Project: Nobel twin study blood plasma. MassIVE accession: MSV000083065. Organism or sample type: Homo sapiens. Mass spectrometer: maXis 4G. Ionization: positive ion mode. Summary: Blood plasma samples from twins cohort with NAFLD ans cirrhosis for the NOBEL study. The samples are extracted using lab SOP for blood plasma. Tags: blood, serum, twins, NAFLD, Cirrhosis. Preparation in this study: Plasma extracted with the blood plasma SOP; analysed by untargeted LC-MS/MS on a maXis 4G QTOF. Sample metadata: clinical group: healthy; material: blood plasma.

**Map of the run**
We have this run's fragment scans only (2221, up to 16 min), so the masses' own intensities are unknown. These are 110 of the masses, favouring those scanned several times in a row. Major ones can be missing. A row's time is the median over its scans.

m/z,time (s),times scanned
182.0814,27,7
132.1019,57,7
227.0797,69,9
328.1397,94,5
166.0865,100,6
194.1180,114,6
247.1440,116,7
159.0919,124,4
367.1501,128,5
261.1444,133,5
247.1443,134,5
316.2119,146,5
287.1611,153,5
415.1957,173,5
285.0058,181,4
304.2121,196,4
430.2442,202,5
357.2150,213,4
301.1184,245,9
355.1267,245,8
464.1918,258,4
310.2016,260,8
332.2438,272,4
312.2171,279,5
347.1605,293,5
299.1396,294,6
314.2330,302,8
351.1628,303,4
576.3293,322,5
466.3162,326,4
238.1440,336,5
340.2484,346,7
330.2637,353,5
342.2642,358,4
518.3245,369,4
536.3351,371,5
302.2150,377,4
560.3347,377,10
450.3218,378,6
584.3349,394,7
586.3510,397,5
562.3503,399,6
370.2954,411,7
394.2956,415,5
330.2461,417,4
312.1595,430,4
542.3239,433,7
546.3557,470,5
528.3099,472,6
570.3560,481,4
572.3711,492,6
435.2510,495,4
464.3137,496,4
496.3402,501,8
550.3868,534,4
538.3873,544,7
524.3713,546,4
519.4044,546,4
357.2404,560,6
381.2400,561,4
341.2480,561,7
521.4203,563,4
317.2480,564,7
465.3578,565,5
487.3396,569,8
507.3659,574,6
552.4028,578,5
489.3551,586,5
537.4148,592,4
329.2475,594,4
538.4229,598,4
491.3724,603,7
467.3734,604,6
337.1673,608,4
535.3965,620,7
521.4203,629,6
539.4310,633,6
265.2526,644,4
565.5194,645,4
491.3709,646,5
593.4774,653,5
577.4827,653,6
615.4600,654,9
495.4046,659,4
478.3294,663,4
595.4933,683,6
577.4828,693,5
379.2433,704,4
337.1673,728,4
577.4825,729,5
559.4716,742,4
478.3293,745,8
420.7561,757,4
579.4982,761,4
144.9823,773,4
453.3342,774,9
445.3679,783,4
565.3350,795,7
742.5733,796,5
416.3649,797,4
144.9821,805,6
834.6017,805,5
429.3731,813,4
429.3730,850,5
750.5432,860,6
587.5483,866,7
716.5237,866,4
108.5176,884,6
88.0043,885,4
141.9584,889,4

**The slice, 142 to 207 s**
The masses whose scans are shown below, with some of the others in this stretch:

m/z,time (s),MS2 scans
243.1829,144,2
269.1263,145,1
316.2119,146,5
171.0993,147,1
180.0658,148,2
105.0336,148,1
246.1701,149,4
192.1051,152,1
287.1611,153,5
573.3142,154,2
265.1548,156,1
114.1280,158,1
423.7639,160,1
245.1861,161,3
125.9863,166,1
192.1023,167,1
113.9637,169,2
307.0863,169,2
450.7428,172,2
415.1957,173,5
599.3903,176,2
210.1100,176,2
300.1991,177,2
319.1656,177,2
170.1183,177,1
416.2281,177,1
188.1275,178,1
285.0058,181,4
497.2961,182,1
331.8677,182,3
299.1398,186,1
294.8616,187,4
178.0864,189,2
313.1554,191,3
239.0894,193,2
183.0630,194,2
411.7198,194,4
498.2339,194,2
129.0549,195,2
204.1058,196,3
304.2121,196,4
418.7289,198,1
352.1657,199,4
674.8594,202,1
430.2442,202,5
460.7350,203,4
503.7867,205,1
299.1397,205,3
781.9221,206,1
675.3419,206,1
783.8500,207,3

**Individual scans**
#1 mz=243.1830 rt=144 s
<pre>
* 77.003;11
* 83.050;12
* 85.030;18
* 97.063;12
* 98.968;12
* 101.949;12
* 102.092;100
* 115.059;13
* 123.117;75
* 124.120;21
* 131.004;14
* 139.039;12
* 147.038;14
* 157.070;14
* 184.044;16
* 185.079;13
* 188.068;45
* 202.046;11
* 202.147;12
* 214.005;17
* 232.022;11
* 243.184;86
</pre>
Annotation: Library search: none. No confident formula. Fragments with one fitting formula: 102.092 C5H12NO+.

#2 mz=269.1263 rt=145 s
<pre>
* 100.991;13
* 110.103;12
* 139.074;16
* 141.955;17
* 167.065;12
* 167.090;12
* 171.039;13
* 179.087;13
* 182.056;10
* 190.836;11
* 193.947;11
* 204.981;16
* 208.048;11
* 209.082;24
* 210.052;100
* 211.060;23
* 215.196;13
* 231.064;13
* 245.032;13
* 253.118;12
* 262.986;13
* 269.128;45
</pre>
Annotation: Ion formula C14H18N2NaO2+; adduct and structure open. Another ion of the same compound would help confirm this.

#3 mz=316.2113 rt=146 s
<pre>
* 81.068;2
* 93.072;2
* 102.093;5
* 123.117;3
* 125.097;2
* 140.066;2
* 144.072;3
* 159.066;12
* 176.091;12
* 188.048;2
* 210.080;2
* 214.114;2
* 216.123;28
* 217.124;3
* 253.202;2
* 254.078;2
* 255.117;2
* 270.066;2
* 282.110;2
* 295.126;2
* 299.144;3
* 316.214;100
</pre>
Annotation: C16H30NO5+; most likely C16H29NO5 as [M+H]+. No structure assigned. A better scan would help confirm this.
Ranked candidates for C16H29NO5 [M+H]+: COC(=O)CCC(=O)OCCN1C(C)(C)CC(O)CC1(C)C, p=39%; C=C(CC(=O)OC)OOCCN1C(C)(C)CC(O)CC1(C)C, p=10%; other, p=51%
Annotated peaks: 123.117 = C9H15+; 125.097 = C8H13O+; 176.091 = C7H14NO4+; 216.123 = C10H18NO4+; 316.214 = precursor

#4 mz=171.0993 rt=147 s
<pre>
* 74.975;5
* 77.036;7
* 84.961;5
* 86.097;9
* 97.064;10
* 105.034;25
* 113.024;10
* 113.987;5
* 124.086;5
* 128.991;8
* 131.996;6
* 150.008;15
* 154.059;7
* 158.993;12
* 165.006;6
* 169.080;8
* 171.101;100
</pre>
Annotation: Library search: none. No confident formula. Fragments with one fitting formula: 97.064 C6H9O+.

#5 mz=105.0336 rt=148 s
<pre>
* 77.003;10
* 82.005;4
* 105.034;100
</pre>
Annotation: Ion formula C7H5O+; adduct and structure open. A better scan would help confirm this.

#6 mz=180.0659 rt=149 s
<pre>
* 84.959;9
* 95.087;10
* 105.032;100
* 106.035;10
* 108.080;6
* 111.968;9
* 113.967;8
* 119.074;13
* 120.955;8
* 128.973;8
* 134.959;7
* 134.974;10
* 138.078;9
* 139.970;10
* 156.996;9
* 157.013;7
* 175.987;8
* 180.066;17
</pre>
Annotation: Ion formula C9H10NO3+; adduct and structure open. A better scan would help confirm this.

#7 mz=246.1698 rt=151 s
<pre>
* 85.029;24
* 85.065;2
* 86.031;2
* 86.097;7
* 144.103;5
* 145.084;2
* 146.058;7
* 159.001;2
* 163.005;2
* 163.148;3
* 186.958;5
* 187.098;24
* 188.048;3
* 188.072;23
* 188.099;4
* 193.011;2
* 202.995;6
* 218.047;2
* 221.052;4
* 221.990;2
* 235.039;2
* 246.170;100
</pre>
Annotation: Tentative composition C12H24NO4+.

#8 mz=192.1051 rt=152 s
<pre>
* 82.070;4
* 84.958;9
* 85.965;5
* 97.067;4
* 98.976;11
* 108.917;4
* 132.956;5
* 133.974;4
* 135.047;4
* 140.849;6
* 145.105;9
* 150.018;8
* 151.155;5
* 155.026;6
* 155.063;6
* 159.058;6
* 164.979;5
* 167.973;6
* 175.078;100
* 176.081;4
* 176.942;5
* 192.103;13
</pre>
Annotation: Ion formula C8H18NO2S+; adduct and structure open. A better scan would help confirm this.
Annotated peaks: 135.047 = C5H11O2S+ (loss of C3H7N); 175.078 = C8H15O2S+ (loss of NH3)

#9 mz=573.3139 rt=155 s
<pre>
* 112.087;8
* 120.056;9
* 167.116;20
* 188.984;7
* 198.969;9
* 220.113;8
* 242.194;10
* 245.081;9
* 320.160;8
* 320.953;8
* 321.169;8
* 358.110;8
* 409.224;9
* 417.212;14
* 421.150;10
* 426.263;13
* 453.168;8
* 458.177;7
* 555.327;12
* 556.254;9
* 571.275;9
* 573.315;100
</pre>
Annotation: Tentative composition C27H41N8O6+. A better scan would help confirm this.

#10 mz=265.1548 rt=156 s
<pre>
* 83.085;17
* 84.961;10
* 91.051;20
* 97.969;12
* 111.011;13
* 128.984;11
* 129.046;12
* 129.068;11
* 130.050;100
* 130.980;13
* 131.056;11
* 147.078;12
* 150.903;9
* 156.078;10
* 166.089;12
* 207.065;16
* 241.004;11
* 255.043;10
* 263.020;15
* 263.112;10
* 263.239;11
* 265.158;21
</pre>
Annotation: Tentative composition C14H21N2O3+.

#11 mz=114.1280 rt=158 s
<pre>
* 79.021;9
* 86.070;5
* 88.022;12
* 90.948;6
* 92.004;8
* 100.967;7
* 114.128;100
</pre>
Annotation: Tentative composition C7H16N+. A better scan would help confirm this.

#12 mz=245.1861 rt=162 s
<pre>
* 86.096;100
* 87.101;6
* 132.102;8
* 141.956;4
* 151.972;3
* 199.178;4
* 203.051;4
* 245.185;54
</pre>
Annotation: C12H25N2O3+; most likely C12H24N2O3 as [M+H]+. No structure assigned. Likely class: Carboxylic acids and derivatives. A better scan would help confirm this.
Ranked candidates for C12H24N2O3 [M+H]+: Leucylleucine, CC(C)CC(N)C(=O)NC(CC(C)C)C(=O)O, p=9%; H-Leu-Ile-OH, CCC(C)C(NC(=O)C(N)CC(C)C)C(=O)O, p=8%; H-Ile-Leu-OH, CCC(C)C(N)C(=O)NC(CC(C)C)C(=O)O, p=3%; other, p=80%
Annotated peaks: 86.096 = C5H12N+; 132.102 = C6H14NO2+; 245.185 = precursor

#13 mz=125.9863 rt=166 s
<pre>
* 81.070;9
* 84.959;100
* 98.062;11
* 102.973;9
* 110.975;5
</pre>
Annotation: Reads as inorganic or metal-containing ion.

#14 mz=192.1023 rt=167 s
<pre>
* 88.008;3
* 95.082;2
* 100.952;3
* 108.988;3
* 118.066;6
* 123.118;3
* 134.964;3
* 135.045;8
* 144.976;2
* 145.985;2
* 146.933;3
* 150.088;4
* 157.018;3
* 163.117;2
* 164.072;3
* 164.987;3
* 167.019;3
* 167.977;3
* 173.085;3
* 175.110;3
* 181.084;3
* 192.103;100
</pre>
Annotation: Tentative composition C11H14NO2+. A better scan would help confirm this.

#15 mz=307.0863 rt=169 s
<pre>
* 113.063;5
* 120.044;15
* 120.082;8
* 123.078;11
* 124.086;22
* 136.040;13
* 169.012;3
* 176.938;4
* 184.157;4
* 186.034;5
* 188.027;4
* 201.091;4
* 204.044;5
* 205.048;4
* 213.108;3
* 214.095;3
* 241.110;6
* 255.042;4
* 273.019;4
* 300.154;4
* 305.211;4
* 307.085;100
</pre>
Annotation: C13H15N4O3S+; most likely C13H14N4O3S as [M+H]+. No structure assigned.

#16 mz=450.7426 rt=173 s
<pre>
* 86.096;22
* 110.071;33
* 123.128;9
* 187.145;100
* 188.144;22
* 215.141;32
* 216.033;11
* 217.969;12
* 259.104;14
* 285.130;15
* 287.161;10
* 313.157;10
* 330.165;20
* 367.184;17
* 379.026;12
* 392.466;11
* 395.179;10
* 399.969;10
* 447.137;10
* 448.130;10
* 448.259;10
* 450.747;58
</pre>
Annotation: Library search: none. No confident formula. Fragments with one fitting formula: 110.071 C5H8N3+, 86.096 C5H12N+.

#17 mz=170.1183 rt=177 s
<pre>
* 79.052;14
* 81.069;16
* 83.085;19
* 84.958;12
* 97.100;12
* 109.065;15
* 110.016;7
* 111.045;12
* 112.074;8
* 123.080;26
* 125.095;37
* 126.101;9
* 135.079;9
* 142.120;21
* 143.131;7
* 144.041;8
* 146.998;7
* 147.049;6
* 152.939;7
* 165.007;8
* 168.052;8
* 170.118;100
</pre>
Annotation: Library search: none. No confident formula. Precursor loses C3H9N to 111.045. Fragments with one fitting formula: 123.080 C8H11O+, 109.065 C7H9O+, 83.085 C6H11+.

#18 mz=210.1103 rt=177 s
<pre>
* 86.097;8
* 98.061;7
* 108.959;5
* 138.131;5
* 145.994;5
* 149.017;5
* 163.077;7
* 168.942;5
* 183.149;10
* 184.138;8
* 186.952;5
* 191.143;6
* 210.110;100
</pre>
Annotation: Ion formula C9H17NNaO3+; adduct and structure open. Another ion of the same compound would help confirm this.

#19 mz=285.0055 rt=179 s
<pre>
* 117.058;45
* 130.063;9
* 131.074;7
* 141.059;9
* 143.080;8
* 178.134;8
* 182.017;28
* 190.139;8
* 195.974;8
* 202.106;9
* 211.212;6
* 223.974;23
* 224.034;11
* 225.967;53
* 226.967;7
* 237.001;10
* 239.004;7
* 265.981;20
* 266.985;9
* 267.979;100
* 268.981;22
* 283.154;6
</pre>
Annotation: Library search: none. No confident formula. Precursor loses NH3 to 267.979.

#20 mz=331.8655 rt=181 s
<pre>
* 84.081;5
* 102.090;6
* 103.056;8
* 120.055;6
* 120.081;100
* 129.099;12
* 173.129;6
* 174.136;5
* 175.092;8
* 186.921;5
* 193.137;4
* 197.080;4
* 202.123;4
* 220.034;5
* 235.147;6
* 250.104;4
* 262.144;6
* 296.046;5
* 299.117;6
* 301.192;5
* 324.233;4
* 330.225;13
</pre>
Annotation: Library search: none. No confident formula. Fragments with one fitting formula: 120.081 C8H10N+, 84.081 C5H10N+.

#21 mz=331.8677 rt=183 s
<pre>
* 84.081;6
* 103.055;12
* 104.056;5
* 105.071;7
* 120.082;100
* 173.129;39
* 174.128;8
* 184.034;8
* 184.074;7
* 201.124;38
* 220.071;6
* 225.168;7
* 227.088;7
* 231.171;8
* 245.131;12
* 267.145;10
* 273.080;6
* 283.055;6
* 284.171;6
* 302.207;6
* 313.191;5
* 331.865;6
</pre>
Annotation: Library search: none. No confident formula. Fragments with one fitting formula: 84.081 C5H10N+.

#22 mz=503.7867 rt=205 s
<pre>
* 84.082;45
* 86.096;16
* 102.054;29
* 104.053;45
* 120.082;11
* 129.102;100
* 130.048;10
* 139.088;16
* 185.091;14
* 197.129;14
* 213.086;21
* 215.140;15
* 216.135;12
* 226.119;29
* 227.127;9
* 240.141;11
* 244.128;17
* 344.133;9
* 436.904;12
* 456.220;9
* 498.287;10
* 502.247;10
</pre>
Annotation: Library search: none. No confident formula. Fragments with one fitting formula: 129.102 C6H13N2O+.

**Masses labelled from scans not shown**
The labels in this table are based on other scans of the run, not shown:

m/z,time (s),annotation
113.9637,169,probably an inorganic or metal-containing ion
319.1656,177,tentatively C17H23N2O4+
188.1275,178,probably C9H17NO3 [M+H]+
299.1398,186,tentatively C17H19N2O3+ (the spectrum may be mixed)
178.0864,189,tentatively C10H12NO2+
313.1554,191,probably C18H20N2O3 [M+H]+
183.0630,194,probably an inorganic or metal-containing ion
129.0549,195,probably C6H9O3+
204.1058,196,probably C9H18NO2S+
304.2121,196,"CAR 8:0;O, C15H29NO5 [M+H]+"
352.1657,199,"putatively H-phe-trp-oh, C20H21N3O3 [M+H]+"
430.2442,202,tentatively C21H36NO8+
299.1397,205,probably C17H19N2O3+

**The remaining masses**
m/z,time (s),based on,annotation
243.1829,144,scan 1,no label
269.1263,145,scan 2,probably C14H18N2NaO2+
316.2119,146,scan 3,probably C16H29NO5 [M+H]+
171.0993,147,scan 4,no label
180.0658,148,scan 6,probably C9H10NO3+
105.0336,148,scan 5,probably C7H5O+
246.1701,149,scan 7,tentatively C12H24NO4+
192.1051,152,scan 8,probably C8H18NO2S+
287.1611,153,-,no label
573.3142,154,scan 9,tentatively C27H41N8O6+
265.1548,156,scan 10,tentatively C14H21N2O3+
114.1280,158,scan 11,tentatively C7H16N+
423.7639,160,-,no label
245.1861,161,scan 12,probably C12H24N2O3 [M+H]+
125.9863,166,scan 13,probably an inorganic or metal-containing ion
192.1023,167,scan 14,tentatively C11H14NO2+
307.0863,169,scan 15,probably C13H14N4O3S [M+H]+
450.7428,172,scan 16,no label
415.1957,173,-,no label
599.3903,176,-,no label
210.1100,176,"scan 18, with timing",probably [M+Na]+ of the molecule that gives 188.1275 (C9H17NO3)
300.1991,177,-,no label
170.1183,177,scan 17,no label
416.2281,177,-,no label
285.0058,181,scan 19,no label
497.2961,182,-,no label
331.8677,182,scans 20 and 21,no label
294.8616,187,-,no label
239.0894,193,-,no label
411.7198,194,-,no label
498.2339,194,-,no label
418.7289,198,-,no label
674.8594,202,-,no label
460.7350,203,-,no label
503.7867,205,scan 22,no label
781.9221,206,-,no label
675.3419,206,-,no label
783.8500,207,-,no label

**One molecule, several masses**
- At 178 s, 2 masses probably come from one molecule, C9H17NO3: 188.1275 [M+H]+ and 210.1100 [M+Na]+.